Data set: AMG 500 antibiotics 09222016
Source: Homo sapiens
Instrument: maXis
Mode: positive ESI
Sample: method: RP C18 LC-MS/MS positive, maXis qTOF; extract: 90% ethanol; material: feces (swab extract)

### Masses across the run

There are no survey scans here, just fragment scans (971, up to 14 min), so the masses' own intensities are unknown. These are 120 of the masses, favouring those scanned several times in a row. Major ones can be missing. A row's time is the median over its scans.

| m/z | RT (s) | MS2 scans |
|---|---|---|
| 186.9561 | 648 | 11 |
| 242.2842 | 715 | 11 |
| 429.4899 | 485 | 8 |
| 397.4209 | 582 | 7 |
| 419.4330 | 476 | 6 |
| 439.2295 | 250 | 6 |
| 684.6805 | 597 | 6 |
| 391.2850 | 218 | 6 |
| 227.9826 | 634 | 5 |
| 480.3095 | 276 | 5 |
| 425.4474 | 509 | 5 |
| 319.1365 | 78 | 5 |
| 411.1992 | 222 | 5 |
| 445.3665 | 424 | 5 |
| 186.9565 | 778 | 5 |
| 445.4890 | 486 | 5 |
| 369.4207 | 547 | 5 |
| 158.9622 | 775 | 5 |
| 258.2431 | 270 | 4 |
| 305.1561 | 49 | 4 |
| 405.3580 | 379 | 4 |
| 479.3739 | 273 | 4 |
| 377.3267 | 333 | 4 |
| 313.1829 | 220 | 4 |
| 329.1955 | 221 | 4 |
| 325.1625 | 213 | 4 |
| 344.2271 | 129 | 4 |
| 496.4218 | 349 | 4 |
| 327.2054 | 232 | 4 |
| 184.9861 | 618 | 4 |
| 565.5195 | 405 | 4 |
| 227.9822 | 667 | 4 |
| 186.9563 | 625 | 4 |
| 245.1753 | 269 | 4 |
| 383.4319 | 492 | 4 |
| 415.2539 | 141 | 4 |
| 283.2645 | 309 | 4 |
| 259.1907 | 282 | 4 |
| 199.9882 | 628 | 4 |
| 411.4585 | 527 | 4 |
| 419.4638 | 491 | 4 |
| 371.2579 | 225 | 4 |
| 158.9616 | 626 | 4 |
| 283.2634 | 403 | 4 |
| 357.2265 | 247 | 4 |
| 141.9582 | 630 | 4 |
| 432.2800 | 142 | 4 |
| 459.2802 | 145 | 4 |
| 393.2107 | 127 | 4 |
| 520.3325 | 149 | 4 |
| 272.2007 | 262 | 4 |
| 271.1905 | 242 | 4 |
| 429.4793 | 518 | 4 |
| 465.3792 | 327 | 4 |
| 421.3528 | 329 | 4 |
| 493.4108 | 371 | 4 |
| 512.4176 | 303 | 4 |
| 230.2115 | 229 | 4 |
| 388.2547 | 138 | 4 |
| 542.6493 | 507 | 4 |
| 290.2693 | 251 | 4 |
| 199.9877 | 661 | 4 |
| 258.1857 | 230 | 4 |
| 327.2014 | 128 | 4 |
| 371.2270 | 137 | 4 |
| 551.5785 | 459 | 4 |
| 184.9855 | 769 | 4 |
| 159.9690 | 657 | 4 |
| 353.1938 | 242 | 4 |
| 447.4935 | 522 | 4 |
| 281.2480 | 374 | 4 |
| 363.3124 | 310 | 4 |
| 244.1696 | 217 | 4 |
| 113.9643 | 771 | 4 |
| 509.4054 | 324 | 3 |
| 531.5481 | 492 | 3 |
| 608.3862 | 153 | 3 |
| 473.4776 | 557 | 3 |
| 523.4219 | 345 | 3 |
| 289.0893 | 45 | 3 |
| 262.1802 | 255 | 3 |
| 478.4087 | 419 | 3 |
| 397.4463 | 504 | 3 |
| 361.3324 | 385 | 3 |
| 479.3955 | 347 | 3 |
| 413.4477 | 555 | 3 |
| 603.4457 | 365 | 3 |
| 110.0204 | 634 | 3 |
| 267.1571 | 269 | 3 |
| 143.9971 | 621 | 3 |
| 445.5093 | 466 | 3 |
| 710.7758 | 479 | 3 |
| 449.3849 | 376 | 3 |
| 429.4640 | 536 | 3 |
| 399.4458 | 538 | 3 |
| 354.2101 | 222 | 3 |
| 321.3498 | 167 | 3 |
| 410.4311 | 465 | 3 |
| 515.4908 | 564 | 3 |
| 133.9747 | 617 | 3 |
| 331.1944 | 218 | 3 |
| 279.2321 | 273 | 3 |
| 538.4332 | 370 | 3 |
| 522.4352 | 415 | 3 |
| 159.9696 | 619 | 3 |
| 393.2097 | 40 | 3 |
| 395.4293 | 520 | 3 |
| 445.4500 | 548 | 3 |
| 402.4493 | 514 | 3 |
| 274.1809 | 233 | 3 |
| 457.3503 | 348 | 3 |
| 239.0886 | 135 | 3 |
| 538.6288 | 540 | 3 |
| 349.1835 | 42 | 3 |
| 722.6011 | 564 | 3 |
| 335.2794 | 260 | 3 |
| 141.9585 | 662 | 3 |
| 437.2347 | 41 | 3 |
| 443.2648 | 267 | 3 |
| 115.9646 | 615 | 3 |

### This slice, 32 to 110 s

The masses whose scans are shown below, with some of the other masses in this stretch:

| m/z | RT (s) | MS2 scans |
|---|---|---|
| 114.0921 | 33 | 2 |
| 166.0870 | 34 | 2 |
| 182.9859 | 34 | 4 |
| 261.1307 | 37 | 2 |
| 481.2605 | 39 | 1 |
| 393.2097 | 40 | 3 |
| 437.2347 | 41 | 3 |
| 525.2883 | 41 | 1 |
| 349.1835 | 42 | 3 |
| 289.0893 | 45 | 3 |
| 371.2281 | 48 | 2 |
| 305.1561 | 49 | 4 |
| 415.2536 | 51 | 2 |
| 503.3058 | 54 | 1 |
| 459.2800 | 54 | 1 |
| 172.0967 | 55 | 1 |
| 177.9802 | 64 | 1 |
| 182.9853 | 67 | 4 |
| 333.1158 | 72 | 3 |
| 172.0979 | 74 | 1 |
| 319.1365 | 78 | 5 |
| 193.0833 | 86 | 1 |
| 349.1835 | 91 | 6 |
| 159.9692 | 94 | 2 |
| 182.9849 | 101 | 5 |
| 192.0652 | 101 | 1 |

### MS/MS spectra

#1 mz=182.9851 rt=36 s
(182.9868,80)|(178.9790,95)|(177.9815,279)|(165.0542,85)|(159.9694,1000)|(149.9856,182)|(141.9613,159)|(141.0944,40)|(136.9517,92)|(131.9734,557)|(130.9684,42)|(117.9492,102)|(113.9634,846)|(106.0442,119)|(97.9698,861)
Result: Reads as inorganic or metal-containing ion.

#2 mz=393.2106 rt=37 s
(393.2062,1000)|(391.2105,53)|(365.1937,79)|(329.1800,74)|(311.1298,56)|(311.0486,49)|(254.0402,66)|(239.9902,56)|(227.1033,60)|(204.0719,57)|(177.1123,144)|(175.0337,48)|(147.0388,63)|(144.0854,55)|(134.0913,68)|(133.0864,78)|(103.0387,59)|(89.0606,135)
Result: Fragments with one fitting formula: 133.0864 C6H13O3+, 103.0387 C4H7O3+, 89.0606 C4H9O2+. No confident formula. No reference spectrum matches.

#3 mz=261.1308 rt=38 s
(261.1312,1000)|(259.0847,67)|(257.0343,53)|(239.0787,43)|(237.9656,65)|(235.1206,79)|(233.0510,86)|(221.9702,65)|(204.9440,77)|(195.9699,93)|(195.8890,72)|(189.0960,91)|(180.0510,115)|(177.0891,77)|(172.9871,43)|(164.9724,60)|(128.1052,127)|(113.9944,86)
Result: Ion formula C10H22NaO6+; adduct and structure open. Another ion of the same compound would help confirm this.

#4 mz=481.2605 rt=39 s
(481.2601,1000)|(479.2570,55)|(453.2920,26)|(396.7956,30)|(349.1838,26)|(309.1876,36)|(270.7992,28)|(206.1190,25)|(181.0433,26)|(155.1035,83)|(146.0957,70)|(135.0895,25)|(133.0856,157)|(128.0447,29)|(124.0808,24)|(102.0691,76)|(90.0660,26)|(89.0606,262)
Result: [M+Na]+ of C20H42O11, probably decaethylene glycol, OCCOCCOCCOCCOCCOCCOCCOCCOCCOCCO. Another ion of the same compound would help confirm this.
Annotated peaks:
  349.1838 C14H30NaO8+ (loss of C6H12O3)
  155.1035 C7H16NaO2+
  133.0856 C6H13O3+
  89.0606 C4H9O2+

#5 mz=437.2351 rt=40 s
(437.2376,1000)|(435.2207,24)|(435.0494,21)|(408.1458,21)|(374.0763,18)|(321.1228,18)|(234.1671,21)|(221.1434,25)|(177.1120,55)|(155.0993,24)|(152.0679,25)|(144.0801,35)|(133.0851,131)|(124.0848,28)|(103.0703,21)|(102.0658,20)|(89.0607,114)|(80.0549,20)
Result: [M+Na]+ of C18H38O10; best candidate, uncertain: Nonaethylene glycol, OCCOCCOCCOCCOCCOCCOCCOCCOCCO.

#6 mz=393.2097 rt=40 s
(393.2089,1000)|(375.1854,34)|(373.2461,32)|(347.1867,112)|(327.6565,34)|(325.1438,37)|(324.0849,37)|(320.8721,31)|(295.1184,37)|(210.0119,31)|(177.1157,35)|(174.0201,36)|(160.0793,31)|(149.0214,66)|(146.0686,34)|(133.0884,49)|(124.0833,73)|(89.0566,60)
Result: Best ion formula, uncertain: C16H34NaO9+. Another ion of the same compound would help confirm this.

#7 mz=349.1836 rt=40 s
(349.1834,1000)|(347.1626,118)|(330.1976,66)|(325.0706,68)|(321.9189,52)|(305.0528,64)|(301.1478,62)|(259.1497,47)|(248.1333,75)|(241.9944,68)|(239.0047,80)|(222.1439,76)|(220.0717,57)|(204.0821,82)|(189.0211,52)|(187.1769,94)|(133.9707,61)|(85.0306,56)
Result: Best ion formula, uncertain: C14H30NaO8+. Another ion of the same compound would help confirm this.

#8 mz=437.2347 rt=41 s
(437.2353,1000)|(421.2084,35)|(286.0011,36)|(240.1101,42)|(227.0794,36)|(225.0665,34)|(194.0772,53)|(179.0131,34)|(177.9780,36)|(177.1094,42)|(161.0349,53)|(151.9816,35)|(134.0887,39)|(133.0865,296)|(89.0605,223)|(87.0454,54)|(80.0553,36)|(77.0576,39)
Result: Ion formula C18H38NaO10+; adduct and structure open. Another ion of the same compound would help confirm this.

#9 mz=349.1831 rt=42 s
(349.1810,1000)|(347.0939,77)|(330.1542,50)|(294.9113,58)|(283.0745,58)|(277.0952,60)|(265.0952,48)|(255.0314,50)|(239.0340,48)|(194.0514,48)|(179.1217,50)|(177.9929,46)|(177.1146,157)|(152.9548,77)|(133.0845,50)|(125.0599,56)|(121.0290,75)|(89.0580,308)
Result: Best ion formula, uncertain: C14H30NaO8+.

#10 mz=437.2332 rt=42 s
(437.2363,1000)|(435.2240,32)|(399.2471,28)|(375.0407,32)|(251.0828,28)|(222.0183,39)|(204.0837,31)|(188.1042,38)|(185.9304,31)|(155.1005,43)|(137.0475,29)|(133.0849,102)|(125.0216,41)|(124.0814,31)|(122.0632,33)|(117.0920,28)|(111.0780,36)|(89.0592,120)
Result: Best ion formula, uncertain: C18H38NaO10+. This scan alone may not settle the call.

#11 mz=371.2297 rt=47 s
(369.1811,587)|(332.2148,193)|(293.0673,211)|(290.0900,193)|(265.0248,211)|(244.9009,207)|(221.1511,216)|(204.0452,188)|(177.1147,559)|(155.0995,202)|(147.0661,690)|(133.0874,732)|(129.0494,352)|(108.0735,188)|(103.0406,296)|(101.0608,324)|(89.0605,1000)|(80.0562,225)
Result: Ion formula C16H35O9+; adduct and structure open. This scan alone may not settle the call. Much of the strong signal is not assigned to this ion.

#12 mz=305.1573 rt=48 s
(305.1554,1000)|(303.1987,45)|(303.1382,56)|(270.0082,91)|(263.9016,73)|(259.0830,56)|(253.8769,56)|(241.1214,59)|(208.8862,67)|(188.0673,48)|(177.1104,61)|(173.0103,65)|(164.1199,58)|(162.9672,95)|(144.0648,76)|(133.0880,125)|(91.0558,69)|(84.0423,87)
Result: Ion formula C12H26NaO7+; adduct and structure open. Another ion of the same compound would help confirm this.

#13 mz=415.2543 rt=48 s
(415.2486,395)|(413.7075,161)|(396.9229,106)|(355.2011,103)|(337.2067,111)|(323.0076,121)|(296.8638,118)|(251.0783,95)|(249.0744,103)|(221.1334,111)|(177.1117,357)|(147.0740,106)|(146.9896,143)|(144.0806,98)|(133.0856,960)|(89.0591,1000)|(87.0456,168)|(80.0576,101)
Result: [M+H]+ of C18H38O10, probably Nonaethylene glycol, OCCOCCOCCOCCOCCOCCOCCOCCOCCO.
Structure candidates for C18H38O10 [M+H]+, most likely first:
  Nonaethylene glycol, OCCOCCOCCOCCOCCOCCOCCOCCOCCO: 82%
  OCCOCCOCCOCC(COCCO)COCCOCCOCCO: 3%
  something else: 15%
Annotated peaks:
  415.2486 C18H39O10+ precursor
  221.1334 C17H17+
  177.1117 C8H17O4+
  133.0856 C6H13O3+
  89.0591 C4H9O2+

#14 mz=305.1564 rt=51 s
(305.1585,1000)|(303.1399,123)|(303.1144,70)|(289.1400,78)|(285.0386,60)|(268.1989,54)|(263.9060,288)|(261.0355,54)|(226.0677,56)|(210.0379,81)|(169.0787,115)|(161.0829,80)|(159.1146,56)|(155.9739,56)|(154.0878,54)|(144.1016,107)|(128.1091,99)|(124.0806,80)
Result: Best ion formula, uncertain: C12H26NaO7+. Another ion of the same compound would help confirm this.

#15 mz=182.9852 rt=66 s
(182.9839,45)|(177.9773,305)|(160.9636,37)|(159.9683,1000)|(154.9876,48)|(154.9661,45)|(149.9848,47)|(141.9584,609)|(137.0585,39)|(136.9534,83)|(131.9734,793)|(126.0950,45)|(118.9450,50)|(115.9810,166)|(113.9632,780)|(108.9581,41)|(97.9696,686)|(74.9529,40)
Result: Reads as inorganic or metal-containing ion.

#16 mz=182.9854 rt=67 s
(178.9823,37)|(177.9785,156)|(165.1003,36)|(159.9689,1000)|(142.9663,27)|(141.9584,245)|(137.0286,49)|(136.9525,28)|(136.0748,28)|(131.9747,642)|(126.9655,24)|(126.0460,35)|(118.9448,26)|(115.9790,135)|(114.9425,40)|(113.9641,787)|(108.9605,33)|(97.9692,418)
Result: Reads as inorganic or metal-containing ion.

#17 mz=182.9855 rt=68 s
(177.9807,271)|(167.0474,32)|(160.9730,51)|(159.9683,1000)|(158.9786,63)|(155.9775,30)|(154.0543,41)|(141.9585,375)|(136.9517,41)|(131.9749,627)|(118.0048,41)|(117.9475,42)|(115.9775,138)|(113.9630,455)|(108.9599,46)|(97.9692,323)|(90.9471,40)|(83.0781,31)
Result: Reads as inorganic or metal-containing ion.

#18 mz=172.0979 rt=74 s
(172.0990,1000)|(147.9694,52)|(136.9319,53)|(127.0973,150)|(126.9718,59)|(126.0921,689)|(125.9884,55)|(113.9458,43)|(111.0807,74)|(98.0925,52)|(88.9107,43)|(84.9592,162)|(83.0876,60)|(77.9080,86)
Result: Losses from the precursor: CH2O2 to 126.0921. Fragments with one fitting formula: 126.0921 C7H12NO+, 111.0807 C7H11O+. Candidate ion formulas, none certain: C8H14NO3+, score 0.38. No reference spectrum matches.

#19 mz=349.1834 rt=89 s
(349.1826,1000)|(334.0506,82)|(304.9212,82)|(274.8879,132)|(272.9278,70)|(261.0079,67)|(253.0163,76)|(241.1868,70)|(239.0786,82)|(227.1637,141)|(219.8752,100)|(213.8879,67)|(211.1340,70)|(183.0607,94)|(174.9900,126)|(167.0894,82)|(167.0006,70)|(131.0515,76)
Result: Best ion formula, uncertain: C14H30NaO8+. Another ion of the same compound would help confirm this.

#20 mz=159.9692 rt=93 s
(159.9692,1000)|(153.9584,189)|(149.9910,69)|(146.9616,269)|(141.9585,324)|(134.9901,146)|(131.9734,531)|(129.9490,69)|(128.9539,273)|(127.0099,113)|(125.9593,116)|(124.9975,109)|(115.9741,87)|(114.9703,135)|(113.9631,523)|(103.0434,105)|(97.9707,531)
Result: Best ion formula, uncertain: C4H2NO4S+. This scan alone may not settle the call.

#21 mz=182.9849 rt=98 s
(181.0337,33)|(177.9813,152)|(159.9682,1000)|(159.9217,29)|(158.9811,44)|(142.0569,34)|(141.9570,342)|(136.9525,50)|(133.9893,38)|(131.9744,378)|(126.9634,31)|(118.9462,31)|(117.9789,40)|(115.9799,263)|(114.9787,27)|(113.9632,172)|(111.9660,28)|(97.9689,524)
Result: Reads as inorganic or metal-containing ion.

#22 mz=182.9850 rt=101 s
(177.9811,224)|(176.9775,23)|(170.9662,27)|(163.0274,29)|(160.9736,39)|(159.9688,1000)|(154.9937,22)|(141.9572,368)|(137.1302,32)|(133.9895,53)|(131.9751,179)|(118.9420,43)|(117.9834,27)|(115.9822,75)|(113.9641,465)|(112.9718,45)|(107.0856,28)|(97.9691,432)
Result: Reads as inorganic or metal-containing ion.

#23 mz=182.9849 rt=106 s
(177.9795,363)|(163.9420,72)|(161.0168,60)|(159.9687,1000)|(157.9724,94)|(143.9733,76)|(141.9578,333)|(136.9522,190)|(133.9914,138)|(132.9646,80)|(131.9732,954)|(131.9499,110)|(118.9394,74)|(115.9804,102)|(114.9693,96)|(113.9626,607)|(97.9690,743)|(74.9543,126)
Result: Reads as inorganic or metal-containing ion.

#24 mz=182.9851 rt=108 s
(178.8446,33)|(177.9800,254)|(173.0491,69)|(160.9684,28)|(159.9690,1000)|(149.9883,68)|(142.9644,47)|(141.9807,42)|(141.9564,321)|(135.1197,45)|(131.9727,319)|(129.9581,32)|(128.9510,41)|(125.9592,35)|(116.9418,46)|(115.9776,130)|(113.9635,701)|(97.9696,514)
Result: Reads as inorganic or metal-containing ion.

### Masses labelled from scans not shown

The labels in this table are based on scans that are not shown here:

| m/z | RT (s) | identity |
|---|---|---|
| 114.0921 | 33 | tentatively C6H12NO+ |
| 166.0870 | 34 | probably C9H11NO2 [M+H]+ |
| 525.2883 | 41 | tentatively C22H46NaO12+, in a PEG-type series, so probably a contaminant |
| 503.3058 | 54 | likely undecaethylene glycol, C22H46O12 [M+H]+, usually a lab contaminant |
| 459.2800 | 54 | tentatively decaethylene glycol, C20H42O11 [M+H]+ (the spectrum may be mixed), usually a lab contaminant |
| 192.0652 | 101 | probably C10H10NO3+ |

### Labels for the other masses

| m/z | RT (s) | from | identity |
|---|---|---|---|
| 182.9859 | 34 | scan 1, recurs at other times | probably an inorganic or metal-containing ion (perhaps background, or a peak's tail) |
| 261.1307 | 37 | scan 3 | probably C10H22NaO6+, in a PEG-type series, so probably a contaminant |
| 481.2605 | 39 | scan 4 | likely decaethylene glycol, C20H42O11 [M+Na]+, usually a lab contaminant |
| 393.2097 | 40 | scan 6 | tentatively C16H34NaO9+, in a PEG-type series, so probably a contaminant |
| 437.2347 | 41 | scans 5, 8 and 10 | tentatively Nonaethylene glycol, C18H38O10 [M+Na]+, usually a lab contaminant |
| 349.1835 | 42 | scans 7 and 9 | tentatively C14H30NaO8+, in a PEG-type series, so probably a contaminant |
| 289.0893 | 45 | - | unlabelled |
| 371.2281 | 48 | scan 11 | probably C16H35O9+ (the spectrum may be mixed) |
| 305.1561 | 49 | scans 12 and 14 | probably C12H26NaO7+, in a PEG-type series, so probably a contaminant |
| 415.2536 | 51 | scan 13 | likely Nonaethylene glycol, C18H38O10 [M+H]+, usually a lab contaminant |
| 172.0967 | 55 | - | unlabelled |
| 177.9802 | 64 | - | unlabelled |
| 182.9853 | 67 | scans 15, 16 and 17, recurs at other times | probably an inorganic or metal-containing ion (perhaps background, or a peak's tail) |
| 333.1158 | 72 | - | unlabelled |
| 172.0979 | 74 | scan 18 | unlabelled |
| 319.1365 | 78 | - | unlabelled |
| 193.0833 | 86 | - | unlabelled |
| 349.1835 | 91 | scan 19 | tentatively C14H30NaO8+ |
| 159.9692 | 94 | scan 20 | tentatively C4H2NO4S+ |
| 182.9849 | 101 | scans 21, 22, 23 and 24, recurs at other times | probably an inorganic or metal-containing ion (perhaps background, or a peak's tail) |